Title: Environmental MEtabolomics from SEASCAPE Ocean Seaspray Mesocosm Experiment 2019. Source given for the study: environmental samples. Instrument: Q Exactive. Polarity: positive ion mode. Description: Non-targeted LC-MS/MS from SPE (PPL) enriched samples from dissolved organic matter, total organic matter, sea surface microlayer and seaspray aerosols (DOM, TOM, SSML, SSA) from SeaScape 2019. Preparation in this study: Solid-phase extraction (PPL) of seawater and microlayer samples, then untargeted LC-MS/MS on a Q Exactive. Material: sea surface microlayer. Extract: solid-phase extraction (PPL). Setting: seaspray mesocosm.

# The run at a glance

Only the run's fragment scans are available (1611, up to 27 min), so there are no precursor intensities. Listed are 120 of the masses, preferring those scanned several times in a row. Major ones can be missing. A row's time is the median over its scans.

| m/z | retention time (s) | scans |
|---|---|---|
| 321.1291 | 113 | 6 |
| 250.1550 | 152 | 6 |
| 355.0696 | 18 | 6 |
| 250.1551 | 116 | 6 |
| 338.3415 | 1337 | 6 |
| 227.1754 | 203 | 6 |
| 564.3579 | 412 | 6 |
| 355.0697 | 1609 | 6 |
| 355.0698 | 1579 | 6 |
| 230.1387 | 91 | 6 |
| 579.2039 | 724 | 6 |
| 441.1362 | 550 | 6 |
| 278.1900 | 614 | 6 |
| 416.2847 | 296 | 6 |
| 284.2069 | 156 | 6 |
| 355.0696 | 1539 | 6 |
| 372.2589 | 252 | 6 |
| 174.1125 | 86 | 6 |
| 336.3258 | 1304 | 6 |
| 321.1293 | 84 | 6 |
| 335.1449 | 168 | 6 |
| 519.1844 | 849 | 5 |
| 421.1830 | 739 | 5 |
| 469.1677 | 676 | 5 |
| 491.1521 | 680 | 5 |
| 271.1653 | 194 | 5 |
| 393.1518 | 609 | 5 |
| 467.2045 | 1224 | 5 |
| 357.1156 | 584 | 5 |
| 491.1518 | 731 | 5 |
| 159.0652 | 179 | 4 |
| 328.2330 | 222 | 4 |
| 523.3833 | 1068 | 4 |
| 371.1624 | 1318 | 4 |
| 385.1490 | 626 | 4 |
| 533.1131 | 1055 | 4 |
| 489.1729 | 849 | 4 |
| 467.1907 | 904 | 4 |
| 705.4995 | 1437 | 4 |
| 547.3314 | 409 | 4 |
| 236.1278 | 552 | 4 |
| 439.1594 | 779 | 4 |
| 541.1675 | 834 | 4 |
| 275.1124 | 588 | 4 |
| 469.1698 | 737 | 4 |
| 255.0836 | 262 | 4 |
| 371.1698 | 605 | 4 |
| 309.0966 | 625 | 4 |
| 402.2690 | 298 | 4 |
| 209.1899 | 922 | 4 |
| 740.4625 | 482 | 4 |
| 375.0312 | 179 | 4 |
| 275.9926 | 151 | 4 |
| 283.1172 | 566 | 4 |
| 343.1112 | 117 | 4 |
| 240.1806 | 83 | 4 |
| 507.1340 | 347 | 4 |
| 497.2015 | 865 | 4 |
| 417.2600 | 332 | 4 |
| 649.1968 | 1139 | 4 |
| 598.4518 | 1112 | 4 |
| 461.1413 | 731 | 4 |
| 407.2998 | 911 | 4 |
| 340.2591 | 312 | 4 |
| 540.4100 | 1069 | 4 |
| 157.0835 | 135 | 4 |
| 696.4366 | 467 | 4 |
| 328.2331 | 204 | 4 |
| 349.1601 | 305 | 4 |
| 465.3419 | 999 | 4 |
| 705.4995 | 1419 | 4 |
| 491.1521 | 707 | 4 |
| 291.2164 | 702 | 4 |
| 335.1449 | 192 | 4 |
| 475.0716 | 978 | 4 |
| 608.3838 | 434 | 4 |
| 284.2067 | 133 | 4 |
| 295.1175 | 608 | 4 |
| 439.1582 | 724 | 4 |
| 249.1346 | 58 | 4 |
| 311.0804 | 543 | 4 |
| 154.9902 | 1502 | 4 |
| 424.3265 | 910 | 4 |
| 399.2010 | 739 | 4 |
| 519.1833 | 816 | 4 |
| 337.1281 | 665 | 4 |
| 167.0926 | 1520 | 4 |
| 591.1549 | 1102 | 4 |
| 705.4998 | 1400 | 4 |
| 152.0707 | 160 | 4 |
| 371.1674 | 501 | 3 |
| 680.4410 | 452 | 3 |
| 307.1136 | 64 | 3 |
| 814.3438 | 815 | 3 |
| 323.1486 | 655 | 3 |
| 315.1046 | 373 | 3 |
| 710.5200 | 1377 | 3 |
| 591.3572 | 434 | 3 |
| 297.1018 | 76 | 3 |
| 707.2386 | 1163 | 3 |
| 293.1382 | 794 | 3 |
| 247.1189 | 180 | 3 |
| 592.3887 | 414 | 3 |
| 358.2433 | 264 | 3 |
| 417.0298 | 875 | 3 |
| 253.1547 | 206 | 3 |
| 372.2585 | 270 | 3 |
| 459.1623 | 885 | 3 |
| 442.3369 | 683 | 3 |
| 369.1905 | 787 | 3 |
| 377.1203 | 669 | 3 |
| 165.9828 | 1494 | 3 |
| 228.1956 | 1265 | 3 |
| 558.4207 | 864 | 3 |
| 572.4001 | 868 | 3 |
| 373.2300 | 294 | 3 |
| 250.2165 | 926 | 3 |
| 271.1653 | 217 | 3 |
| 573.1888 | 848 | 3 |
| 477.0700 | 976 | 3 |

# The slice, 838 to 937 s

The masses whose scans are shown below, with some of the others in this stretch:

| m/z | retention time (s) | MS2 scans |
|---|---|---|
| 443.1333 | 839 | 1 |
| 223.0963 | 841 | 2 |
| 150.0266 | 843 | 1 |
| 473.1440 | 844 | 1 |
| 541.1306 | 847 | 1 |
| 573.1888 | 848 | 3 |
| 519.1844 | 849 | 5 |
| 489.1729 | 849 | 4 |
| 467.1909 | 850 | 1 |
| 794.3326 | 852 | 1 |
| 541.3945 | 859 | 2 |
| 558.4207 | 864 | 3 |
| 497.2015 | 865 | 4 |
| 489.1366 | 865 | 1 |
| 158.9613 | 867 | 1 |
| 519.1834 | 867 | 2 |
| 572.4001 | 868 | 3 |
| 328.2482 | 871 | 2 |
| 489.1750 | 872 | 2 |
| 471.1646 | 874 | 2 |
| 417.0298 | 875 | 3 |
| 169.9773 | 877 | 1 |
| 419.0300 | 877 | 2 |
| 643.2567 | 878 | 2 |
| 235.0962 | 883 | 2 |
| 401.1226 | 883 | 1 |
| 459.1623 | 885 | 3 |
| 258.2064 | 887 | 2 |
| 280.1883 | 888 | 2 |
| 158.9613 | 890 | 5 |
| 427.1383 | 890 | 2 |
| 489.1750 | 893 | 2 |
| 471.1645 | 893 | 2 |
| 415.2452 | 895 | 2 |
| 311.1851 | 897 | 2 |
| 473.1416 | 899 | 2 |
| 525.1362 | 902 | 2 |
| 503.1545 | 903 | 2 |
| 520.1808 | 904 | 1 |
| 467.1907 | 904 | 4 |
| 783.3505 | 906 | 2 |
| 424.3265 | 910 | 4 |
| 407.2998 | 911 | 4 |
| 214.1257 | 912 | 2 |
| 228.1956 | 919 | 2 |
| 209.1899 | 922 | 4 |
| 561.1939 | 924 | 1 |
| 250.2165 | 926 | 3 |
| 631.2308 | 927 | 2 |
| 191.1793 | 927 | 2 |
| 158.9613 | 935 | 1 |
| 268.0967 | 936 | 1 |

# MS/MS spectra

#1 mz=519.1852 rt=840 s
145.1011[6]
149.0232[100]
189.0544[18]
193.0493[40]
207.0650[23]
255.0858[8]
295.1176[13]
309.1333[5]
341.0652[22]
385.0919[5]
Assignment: Tentative composition C26H31O11+. Confidence 0.57.
Peak formulas, by exact mass:
145.1011: C11H13+
149.0232: C8H5O3+
189.0544: C11H9O3+
193.0493: C10H9O4+
207.0650: C11H11O4+
255.0858: C12H15O6+
295.1176: C15H19O6+
309.1333: C16H21O6+
341.0652: C18H13O7+ (C8H18O4 lost)
385.0919: C20H17O8+ (C6H14O3 lost)

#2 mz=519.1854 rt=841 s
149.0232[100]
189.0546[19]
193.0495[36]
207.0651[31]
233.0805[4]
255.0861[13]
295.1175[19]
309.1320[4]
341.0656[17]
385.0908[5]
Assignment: Tentative composition C26H31O11+. Confidence 0.57.
Peak formulas, by exact mass:
149.0232: C8H5O3+
189.0546: C11H9O3+
193.0495: C10H9O4+
207.0651: C11H11O4+
233.0805: C13H13O4+
255.0861: C12H15O6+
295.1175: C15H19O6+
341.0656: C18H13O7+ (C8H18O4 lost)
385.0908: C20H17O8+ (C6H14O3 lost)

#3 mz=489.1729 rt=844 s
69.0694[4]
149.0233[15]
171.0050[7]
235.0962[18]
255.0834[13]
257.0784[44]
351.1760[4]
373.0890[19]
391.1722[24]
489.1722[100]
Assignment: Likely formula C23H30O10 ([M+Na]+, ion C23H30NaO10+). Confidence 0.92.
Peak formulas, by exact mass:
69.0694: C5H9+
149.0233: C8H5O3+
235.0962: C13H15O4+
255.0834: C10H16NaO6+
257.0784: C13H14NaO4+
373.0890: C17H18NaO8+ (C6H12O2 lost)
391.1722: C19H28NaO7+ (C4H2O3 lost)
489.1722: C23H30NaO10+ (precursor)

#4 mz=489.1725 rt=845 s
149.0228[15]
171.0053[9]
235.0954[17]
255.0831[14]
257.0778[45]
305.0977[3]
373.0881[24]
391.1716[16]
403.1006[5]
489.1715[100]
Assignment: Likely formula C23H30O10 ([M+Na]+, ion C23H30NaO10+). Confidence 0.94.
Peak formulas, by exact mass:
149.0228: C8H5O3+
235.0954: C13H15O4+
255.0831: C10H16NaO6+
257.0778: C13H14NaO4+
373.0881: C17H18NaO8+ (C6H12O2 lost)
391.1716: C19H28NaO7+ (C4H2O3 lost)
489.1715: C23H30NaO10+ (precursor)

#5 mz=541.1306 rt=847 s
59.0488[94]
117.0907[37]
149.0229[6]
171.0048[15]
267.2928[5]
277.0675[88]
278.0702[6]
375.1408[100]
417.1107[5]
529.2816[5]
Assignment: Tentative composition C25H26NaO12+. Another ion of the same compound would help confirm this. Confidence 0.83.
Peak formulas, by exact mass:
59.0488: C3H7O+
117.0907: C6H13O2+
149.0229: C8H5O3+
277.0675: C12H14NaO6+

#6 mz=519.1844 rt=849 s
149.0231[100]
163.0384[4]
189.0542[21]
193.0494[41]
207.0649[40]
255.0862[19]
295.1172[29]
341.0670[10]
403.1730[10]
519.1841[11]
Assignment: Tentative composition C26H31O11+. Confidence 0.57.
Peak formulas, by exact mass:
149.0231: C8H5O3+
163.0384: C9H7O3+
189.0542: C11H9O3+
193.0494: C10H9O4+
207.0649: C11H11O4+
255.0862: C12H15O6+
295.1172: C15H19O6+
403.1730: C22H27O7+ (C4H4O4 lost)
519.1841: C26H31O11+ (precursor)

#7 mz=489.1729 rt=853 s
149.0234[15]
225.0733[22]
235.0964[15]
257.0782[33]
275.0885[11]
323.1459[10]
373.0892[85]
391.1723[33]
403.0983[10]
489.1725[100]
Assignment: Likely formula C23H30O10 ([M+Na]+, ion C23H30NaO10+). Confidence 0.94.
Peak formulas, by exact mass:
149.0234: C8H5O3+
225.0733: C9H14NaO5+
235.0964: C13H15O4+
257.0782: C13H14NaO4+
275.0885: C13H16NaO5+
323.1459: C15H24NaO6+ (C8H6O4 lost)
373.0892: C17H18NaO8+ (C6H12O2 lost)
391.1723: C19H28NaO7+ (C4H2O3 lost)
403.0983: C18H20NaO9+ (C5H10O lost)
489.1725: C23H30NaO10+ (precursor)

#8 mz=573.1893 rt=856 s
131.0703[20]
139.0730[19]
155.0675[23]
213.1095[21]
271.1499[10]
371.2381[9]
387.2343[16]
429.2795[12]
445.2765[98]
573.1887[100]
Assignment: Low-mass fragments fit 131.0703 C6H11O3+.

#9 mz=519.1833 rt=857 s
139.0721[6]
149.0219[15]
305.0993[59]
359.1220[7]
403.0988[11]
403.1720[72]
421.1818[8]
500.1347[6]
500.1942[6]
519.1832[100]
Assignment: The ion is C24H32NaO11+. Another ion of the same compound would help confirm this. Confidence 0.91.
Peak formulas, by exact mass:
139.0721: C6H12NaO2+
305.0993: C14H18NaO6+
403.0988: C18H20NaO9+ (C6H12O2 lost)
403.1720: C20H28NaO7+ (C4H4O4 lost)
421.1818: C20H30NaO8+ (C4H2O3 lost)
519.1832: C24H32NaO11+ (precursor)

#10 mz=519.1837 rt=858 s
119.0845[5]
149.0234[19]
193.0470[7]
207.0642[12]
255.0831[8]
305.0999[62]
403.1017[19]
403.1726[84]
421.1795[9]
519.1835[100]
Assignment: Likely formula C24H32O11 ([M+Na]+, ion C24H32NaO11+). Confidence 0.95.
Peak formulas, by exact mass:
119.0845: C9H11+
149.0234: C8H5O3+
193.0470: C8H10NaO4+
207.0642: C11H11O4+
255.0831: C10H16NaO6+
305.0999: C14H18NaO6+
403.1726: C20H28NaO7+ (C4H4O4 lost)
519.1835: C24H32NaO11+ (precursor)

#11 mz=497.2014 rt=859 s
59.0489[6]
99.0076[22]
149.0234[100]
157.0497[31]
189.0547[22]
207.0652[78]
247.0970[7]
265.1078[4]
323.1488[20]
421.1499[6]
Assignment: The ion is C24H33O11+. Confidence 0.93.
Peak formulas, by exact mass:
59.0489: C3H7O+
99.0076: C4H3O3+
149.0234: C8H5O3+
157.0497: C7H9O4+
189.0547: C11H9O3+
207.0652: C11H11O4+
323.1488: C17H23O6+ (C7H10O5 lost)
421.1499: C21H25O9+ (C3H8O2 lost)

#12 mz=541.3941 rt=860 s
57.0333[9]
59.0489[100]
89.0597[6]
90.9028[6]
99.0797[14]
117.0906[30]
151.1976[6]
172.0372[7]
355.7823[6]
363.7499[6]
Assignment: [M+H]+ of C27H56O10, probably PPG (9), CC(O)COC(C)COC(C)COC(C)COC(C)COC(C)COC(C)COC(C)COC(C)CO. Confidence 0.83.
Possible structures for C27H56O10 [M+H]+ (probability):
PPG (9), CC(O)COC(C)COC(C)COC(C)COC(C)COC(C)COC(C)COC(C)COC(C)CO (0.83)
other (0.17)
Peak formulas, by exact mass:
57.0333: C3H5O+
59.0489: C3H7O+
89.0597: C4H9O2+ (piece *COC(C)CO)
99.0797: C6H11O+
117.0906: C6H13O2+

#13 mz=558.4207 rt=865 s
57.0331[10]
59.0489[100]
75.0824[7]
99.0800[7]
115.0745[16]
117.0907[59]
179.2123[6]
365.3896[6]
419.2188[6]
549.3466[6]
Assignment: Elutes with scan 12, and together they fit one molecule, C27H56O10, as [M+H]+ there and [M+NH4]+ here. [M+NH4]+ of C27H56O10, probably PPG (9), CC(O)COC(C)COC(C)COC(C)COC(C)COC(C)COC(C)COC(C)COC(C)CO. A better scan would help confirm this. Confidence 0.87.
Possible structures for C27H56O10 [M+NH4]+ (probability):
PPG (9), CC(O)COC(C)COC(C)COC(C)COC(C)COC(C)COC(C)COC(C)COC(C)CO (0.87)
other (0.13)
Peak formulas, by exact mass:
57.0331: C3H5O+
59.0489: C3H7O+
99.0800: C6H11O+
115.0745: C6H11O2+
117.0907: C6H13O2+

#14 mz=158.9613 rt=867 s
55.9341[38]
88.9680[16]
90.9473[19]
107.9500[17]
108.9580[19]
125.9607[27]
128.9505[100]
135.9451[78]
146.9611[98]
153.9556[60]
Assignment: Likely salt cluster ion. Confidence 0.80.

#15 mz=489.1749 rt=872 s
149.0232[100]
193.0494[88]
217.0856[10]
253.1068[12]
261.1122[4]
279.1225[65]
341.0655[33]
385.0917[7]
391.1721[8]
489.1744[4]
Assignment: Likely formula C25H28O10 ([M+H]+, ion C25H29O10+). Confidence 0.86.
Peak formulas, by exact mass:
149.0232: C8H5O3+
193.0494: C10H9O4+
217.0856: C13H13O3+
253.1068: C13H17O5+
261.1122: C15H17O4+
279.1225: C15H19O5+
341.0655: C18H13O7+ (C7H16O3 lost)
385.0917: C20H17O8+ (C5H12O2 lost)
489.1744: C25H29O10+ (precursor)

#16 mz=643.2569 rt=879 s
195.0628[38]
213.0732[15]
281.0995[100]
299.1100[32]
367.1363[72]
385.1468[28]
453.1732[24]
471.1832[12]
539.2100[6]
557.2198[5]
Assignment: [M+Na]+ of C28H44O15, probably CC(O)CC(=O)OC(C)CC(=O)OC(C)CC(=O)OC(C)CC(=O)OC(C)CC(=O)OC(C)CC(=O)OC(C)CC(=O)O. Confidence 0.80.
Possible structures for C28H44O15 [M+Na]+ (probability):
CC(O)CC(=O)OC(C)CC(=O)OC(C)CC(=O)OC(C)CC(=O)OC(C)CC(=O)OC(C)CC(=O)OC(C)CC(=O)O (0.80)
other (0.20)
Peak formulas, by exact mass:
195.0628: C8H12NaO4+
213.0732: C8H14NaO5+
281.0995: C12H18NaO6+
299.1100: C12H20NaO7+
367.1363: C16H24NaO8+
385.1468: C16H26NaO9+
471.1832: C20H32NaO11+ (C8H12O4 lost)

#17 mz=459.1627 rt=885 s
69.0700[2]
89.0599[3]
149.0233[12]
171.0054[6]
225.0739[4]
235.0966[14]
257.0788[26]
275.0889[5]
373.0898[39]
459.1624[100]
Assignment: Likely formula C22H28O9 ([M+Na]+, ion C22H28NaO9+). Confidence 0.92.
Peak formulas, by exact mass:
69.0700: C5H9+
89.0599: C4H9O2+
149.0233: C8H5O3+
235.0966: C13H15O4+
257.0788: C13H14NaO4+
275.0889: C13H16NaO5+ (C9H12O4 lost)
459.1624: C22H28NaO9+ (precursor)

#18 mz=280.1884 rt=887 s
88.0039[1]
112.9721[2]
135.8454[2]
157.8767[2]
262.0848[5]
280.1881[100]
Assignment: The ion is C14H27NNaO3+. Another ion of the same compound would help confirm this.

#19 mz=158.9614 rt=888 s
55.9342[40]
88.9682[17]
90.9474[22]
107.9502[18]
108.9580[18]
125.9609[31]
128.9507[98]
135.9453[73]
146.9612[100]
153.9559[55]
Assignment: Likely salt cluster ion. Confidence 0.80.

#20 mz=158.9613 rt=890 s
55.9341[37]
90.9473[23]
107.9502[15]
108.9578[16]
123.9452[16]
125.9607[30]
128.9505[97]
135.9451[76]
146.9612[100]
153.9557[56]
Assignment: Likely salt cluster ion. Confidence 0.80.

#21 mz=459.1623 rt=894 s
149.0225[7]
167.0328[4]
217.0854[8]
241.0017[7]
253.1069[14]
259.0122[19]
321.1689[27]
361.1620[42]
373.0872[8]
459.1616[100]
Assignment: Likely formula C22H28O9 ([M+Na]+, ion C22H28NaO9+). Confidence 0.86.
Possible structures for C22H28O9 [M+Na]+ (probability):
CC(C)(CO)COC(=O)c1ccc(C(=O)OCC(C)(C)COC(=O)C=CC(=O)O)cc1 (in silico) (0.15)
other (0.85)
Peak formulas, by exact mass:
149.0225: C8H5O3+
167.0328: C8H7O4+
217.0854: C13H13O3+
253.1069: C13H17O5+
321.1689: C18H25O5+ (C4H3NaO4 lost)
361.1620: C18H26NaO6+ (C4H2O3 lost)
373.0872: C17H18NaO8+ (C5H10O lost)
459.1616: C22H28NaO9+ (precursor)

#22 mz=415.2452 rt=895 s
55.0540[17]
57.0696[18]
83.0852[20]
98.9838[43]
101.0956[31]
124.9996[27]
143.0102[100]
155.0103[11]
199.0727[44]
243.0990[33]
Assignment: Likely formula C18H39O8P ([M+H]+, ion C18H40O8P+). Confidence 0.99.
Peak formulas, by exact mass:
55.0540: C4H7+
57.0696: C4H9+
83.0852: C6H11+
98.9838: H4O4P+
101.0956: C6H13O+
124.9996: C2H6O4P+
143.0102: C2H8O5P+
155.0103: C3H8O5P+
199.0727: C6H16O5P+
243.0990: C8H20O6P+ (C10H20O2 lost)

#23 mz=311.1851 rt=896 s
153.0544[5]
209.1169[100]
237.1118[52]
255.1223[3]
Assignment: Likely formula C17H26O5 ([M+H]+, ion C17H27O5+). Confidence 0.83.
Peak formulas, by exact mass:
153.0544: C8H9O3+ (C9H18O2 lost)
209.1169: C12H17O3+ (C5H10O2 lost)
237.1118: C13H17O4+ (C4H10O lost)

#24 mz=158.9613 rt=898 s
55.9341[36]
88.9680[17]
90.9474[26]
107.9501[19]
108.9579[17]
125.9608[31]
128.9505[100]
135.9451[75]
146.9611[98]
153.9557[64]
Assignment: Likely salt cluster ion. Confidence 0.80.

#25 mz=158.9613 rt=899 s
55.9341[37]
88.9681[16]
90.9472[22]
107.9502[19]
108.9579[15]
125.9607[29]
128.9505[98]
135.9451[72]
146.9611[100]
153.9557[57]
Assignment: Likely salt cluster ion. Confidence 0.80.

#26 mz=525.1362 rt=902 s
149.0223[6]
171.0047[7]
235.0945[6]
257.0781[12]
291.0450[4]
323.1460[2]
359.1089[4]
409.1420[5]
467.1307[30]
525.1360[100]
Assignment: Likely formula C25H26O11 ([M+Na]+, ion C25H26NaO11+). Confidence 0.83.
Peak formulas, by exact mass:
149.0223: C8H5O3+
235.0945: C11H16NaO4+
257.0781: C13H14NaO4+
359.1089: C17H20NaO7+ (C8H6O4 lost)
467.1307: C23H24NaO9+ (C2H2O2 lost)
525.1360: C25H26NaO11+ (precursor)

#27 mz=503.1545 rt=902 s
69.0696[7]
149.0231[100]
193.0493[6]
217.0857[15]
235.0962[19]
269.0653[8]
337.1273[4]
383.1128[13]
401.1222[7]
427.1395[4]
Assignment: Comes out with scan 26, and the two masses fit one molecule, C25H26O11, as [M+Na]+ there and [M+H]+ here. So this ion is probably C25H27O11+.
Peak formulas, by exact mass:
69.0696: C5H9+
149.0231: C8H5O3+
193.0493: C10H9O4+
217.0857: C13H13O3+
235.0962: C13H15O4+
269.0653: C12H13O7+
383.1128: C21H19O7+ (C4H8O4 lost)
401.1222: C21H21O8+ (C4H6O3 lost)

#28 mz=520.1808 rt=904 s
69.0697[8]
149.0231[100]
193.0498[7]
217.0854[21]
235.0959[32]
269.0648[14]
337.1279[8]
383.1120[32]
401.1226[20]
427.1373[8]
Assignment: Appears at about the same time as scan 26, and the two masses fit one molecule, C25H26O11, as [M+Na]+ there and [M+NH4]+ here. The ion is then C25H30NO11+.
Peak formulas, by exact mass:
69.0697: C5H9+
149.0231: C8H5O3+
193.0498: C10H9O4+
217.0854: C13H13O3+
235.0959: C13H15O4+
269.0648: C12H13O7+
337.1279: C17H21O7+ (C8H9NO4 lost)
383.1120: C21H19O7+ (C4H11NO4 lost)
401.1226: C21H21O8+ (C4H9NO3 lost)
427.1373: C23H23O8+ (C2H7NO3 lost)

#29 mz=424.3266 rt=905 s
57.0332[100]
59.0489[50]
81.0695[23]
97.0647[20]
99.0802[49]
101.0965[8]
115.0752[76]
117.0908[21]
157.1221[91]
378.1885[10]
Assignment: Tentatively C=CCOCC(C)OCC(C)OCC(C)OCC(C)OCC(C)OCC(C)O (C21H42O7, [M+NH4]+). Confidence 0.62.
Possible structures for C21H42O7 [M+NH4]+ (probability):
C=CCOCC(C)OCC(C)OCC(C)OCC(C)OCC(C)OCC(C)O (0.62)
C=CCOC(C)COC(C)COC(C)COC(C)COC(C)COC(C)CO (in silico) (0.03)
other (0.35)
Peak formulas, by exact mass:
57.0332: C3H5O+
59.0489: C3H7O+
81.0695: C6H9+
97.0647: C6H9O+
99.0802: C6H11O+
101.0965: C6H13O+
115.0752: C6H11O2+
117.0908: C6H13O2+
157.1221: C9H17O2+

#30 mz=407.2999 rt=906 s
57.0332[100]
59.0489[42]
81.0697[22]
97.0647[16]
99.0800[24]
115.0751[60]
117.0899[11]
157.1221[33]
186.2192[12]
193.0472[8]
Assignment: Appears at about the same time as scan 29, and together they fit one molecule, C21H42O7, as [M+NH4]+ there and [M+H]+ here. Tentatively C=CCOCC(C)OCC(C)OCC(C)OCC(C)OCC(C)OCC(C)O (C21H42O7, [M+H]+). Confidence 0.54. Likely class: Organooxygen compounds.
Possible structures for C21H42O7 [M+H]+ (probability):
C=CCOCC(C)OCC(C)OCC(C)OCC(C)OCC(C)OCC(C)O (0.54)
other (0.46)
Peak formulas, by exact mass:
57.0332: C3H5O+
59.0489: C3H7O+
81.0697: C6H9+
97.0647: C6H9O+
99.0800: C6H11O+
115.0751: C6H11O2+
117.0899: C6H13O2+
157.1221: C9H17O2+

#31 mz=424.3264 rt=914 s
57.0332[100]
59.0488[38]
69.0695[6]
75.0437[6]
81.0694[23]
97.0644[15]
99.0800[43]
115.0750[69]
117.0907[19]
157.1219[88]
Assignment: Tentatively C=CCOCC(C)OCC(C)OCC(C)OCC(C)OCC(C)OCC(C)O (C21H42O7, [M+NH4]+). Confidence 0.62. Likely class: Organooxygen compounds.
Possible structures for C21H42O7 [M+NH4]+ (probability):
C=CCOCC(C)OCC(C)OCC(C)OCC(C)OCC(C)OCC(C)O (0.62)
C=CCOC(C)COC(C)COC(C)COC(C)COC(C)COC(C)CO (in silico) (0.03)
other (0.35)
Peak formulas, by exact mass:
57.0332: C3H5O+
59.0488: C3H7O+
69.0695: C5H9+
75.0437: C3H7O2+
81.0694: C6H9+
97.0644: C6H9O+
99.0800: C6H11O+
115.0750: C6H11O2+
117.0907: C6H13O2+
157.1219: C9H17O2+

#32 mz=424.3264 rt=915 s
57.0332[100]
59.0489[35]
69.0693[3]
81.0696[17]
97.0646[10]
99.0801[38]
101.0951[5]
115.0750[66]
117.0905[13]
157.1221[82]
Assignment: Tentatively C=CCOCC(C)OCC(C)OCC(C)OCC(C)OCC(C)OCC(C)O (C21H42O7, [M+NH4]+). Confidence 0.62.
Possible structures for C21H42O7 [M+NH4]+ (probability):
C=CCOCC(C)OCC(C)OCC(C)OCC(C)OCC(C)OCC(C)O (0.62)
C=CCOC(C)COC(C)COC(C)COC(C)COC(C)COC(C)CO (in silico) (0.03)
other (0.35)
Peak formulas, by exact mass:
57.0332: C3H5O+
59.0489: C3H7O+
81.0696: C6H9+
97.0646: C6H9O+
99.0801: C6H11O+
101.0951: C6H13O+
115.0750: C6H11O2+
117.0905: C6H13O2+
157.1221: C9H17O2+

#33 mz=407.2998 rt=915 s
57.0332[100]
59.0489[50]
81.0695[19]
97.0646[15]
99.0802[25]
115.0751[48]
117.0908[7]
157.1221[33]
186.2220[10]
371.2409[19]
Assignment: Elutes with scan 29, and the two masses fit one molecule, C21H42O7, as [M+NH4]+ there and [M+H]+ here. Tentatively C=CCOCC(C)OCC(C)OCC(C)OCC(C)OCC(C)OCC(C)O (C21H42O7, [M+H]+). Confidence 0.55.
Possible structures for C21H42O7 [M+H]+ (probability):
C=CCOCC(C)OCC(C)OCC(C)OCC(C)OCC(C)OCC(C)O (0.55)
other (0.45)
Peak formulas, by exact mass:
57.0332: C3H5O+
59.0489: C3H7O+
81.0695: C6H9+
97.0646: C6H9O+
99.0802: C6H11O+
115.0751: C6H11O2+
117.0908: C6H13O2+
157.1221: C9H17O2+

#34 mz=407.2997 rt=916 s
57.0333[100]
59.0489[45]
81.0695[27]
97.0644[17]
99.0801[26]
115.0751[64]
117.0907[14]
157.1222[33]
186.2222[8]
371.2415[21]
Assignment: Appears at about the same time as scan 29, and together they fit one molecule, C21H42O7, as [M+NH4]+ there and [M+H]+ here. Tentatively C=CCOCC(C)OCC(C)OCC(C)OCC(C)OCC(C)OCC(C)O (C21H42O7, [M+H]+). Confidence 0.55. Likely class: Organooxygen compounds.
Possible structures for C21H42O7 [M+H]+ (probability):
C=CCOCC(C)OCC(C)OCC(C)OCC(C)OCC(C)OCC(C)O (0.55)
other (0.45)
Peak formulas, by exact mass:
57.0333: C3H5O+
59.0489: C3H7O+
81.0695: C6H9+
97.0644: C6H9O+
99.0801: C6H11O+
115.0751: C6H11O2+
117.0907: C6H13O2+
157.1222: C9H17O2+

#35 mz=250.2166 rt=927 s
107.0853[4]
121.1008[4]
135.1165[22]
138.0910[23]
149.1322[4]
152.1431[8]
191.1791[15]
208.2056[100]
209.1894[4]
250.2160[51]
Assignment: The ion is C16H28NO+. Confidence 0.99.
Peak formulas, by exact mass:
107.0853: C8H11+ (C8H17NO lost)
121.1008: C9H13+ (C7H15NO lost)
135.1165: C10H15+ (C6H13NO lost)
138.0910: C8H12NO+ (C8H16 lost)
152.1431: C10H18N+ (C6H10O lost)
191.1791: C14H23+ (C2H5NO lost)
208.2056: C14H26N+ (C2H2O lost)
209.1894: C14H25O+ (C2H3N lost)
250.2160: C16H28NO+ (precursor)

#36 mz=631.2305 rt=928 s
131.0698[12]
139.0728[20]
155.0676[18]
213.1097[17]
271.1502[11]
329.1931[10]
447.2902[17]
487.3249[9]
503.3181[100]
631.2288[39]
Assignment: Low-mass fragments fit 131.0698 C6H11O3+.

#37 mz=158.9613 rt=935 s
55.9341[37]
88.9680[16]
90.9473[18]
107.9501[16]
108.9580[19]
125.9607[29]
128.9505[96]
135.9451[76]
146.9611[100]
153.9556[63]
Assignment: Likely salt cluster ion. Confidence 0.80.

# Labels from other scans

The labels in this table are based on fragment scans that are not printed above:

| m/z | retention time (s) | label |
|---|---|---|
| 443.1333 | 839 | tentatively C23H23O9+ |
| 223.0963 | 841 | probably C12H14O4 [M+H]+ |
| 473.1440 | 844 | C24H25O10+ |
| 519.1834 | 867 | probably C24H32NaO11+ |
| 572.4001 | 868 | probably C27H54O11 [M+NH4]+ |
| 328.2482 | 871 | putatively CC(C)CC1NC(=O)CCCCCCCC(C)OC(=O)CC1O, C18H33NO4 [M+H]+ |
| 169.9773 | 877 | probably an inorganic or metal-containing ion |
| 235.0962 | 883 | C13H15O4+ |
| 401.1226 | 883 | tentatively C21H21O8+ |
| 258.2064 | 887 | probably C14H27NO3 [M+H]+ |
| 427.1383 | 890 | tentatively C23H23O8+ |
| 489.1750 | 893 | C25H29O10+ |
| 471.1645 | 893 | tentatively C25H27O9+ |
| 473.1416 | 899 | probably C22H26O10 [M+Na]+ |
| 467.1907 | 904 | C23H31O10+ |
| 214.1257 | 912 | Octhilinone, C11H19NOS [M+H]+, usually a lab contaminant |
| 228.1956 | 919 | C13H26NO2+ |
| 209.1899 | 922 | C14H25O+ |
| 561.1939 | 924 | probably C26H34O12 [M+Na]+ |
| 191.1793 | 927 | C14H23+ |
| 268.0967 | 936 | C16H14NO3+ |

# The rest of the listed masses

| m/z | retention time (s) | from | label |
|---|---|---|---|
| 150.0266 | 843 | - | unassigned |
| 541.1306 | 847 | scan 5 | tentatively C25H26NaO12+ |
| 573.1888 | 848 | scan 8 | unassigned |
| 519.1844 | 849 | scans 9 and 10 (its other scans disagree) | probably C24H32O11 [M+Na]+ |
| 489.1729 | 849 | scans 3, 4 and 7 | probably C23H30O10 [M+Na]+ |
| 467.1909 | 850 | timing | probably [M+H]+ of the molecule that gives 489.1729 (C23H30O10) |
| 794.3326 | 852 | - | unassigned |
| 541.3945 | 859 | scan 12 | likely PPG (9), C27H56O10 [M+H]+, usually a lab contaminant |
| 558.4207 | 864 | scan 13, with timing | probably [M+NH4]+ of the molecule that gives 541.3945 (likely PPG (9)), usually a lab contaminant |
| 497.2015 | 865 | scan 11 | C24H33O11+ |
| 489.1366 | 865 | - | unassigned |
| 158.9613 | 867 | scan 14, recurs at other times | probably a salt cluster ion (perhaps background, or a peak's tail) |
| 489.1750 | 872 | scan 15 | probably C25H28O10 [M+H]+ |
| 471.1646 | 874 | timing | probably [M+H-H2O]+ of the molecule that gives 489.1750 (C25H28O10) |
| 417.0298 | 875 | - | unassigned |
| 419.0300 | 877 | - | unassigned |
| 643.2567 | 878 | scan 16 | likely CC(O)CC(=O)OC(C)CC(=O)OC(C)CC(=O)OC(C)CC(=O)OC(C)CC(=O)OC(C)CC(=O)OC(C)CC(=O)O, C28H44O15 [M+Na]+, usually a lab contaminant |
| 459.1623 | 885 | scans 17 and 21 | probably C22H28O9 [M+Na]+ |
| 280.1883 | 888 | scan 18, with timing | probably [M+Na]+ of the molecule that gives 258.2064 (C14H27NO3) |
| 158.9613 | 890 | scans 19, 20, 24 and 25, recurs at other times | probably a salt cluster ion (perhaps background, or a peak's tail) |
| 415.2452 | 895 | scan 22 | probably C18H39O8P [M+H]+ |
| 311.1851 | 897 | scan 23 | probably C17H26O5 [M+H]+ |
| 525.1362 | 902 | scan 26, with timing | probably [M+Na]+ of the molecule that gives 520.1808 (C25H26O11) |
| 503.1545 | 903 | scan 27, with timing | probably [M+H]+ of the molecule that gives 520.1808 (C25H26O11) |
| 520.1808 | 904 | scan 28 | probably C25H26O11 [M+NH4]+ |
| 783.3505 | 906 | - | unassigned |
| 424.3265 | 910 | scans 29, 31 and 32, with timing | probably [M+NH4]+ of the molecule that gives 407.2998 (tentatively C=CCOCC(C)OCC(C)OCC(C)OCC(C)OCC(C)OCC(C)O), usually a lab contaminant |
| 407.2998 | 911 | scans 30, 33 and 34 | tentatively C=CCOCC(C)OCC(C)OCC(C)OCC(C)OCC(C)OCC(C)O, C21H42O7 [M+H]+, usually a lab contaminant |
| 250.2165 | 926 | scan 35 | C16H28NO+ |
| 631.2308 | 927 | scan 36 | unassigned |
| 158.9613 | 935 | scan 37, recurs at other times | probably a salt cluster ion (perhaps background, or a peak's tail) |

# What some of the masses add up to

- At 849 s, 2 masses probably come from one molecule, C23H30O10: 489.1729 [M+Na]+ and 467.1909 [M+H]+.
- At 859 s, 2 masses probably come from one molecule, likely PPG (9) (C27H56O10), usually a lab contaminant: 541.3945 [M+H]+ and 558.4207 [M+NH4]+.
- At 872 s, 2 masses probably come from one molecule, C25H28O10: 489.1750 [M+H]+ and 471.1646 [M+H-H2O]+.
- At 887 s, 2 masses probably come from one molecule, C14H27NO3: 258.2064 [M+H]+ and 280.1883 [M+Na]+.
- At 904 s, 3 masses probably come from one molecule, C25H26O11: 520.1808 [M+NH4]+, 503.1545 [M+H]+ and 525.1362 [M+Na]+.
- At 911 s, 2 masses probably come from one molecule, tentatively C=CCOCC(C)OCC(C)OCC(C)OCC(C)OCC(C)OCC(C)O (C21H42O7), usually a lab contaminant: 407.2998 [M+H]+ and 424.3265 [M+NH4]+.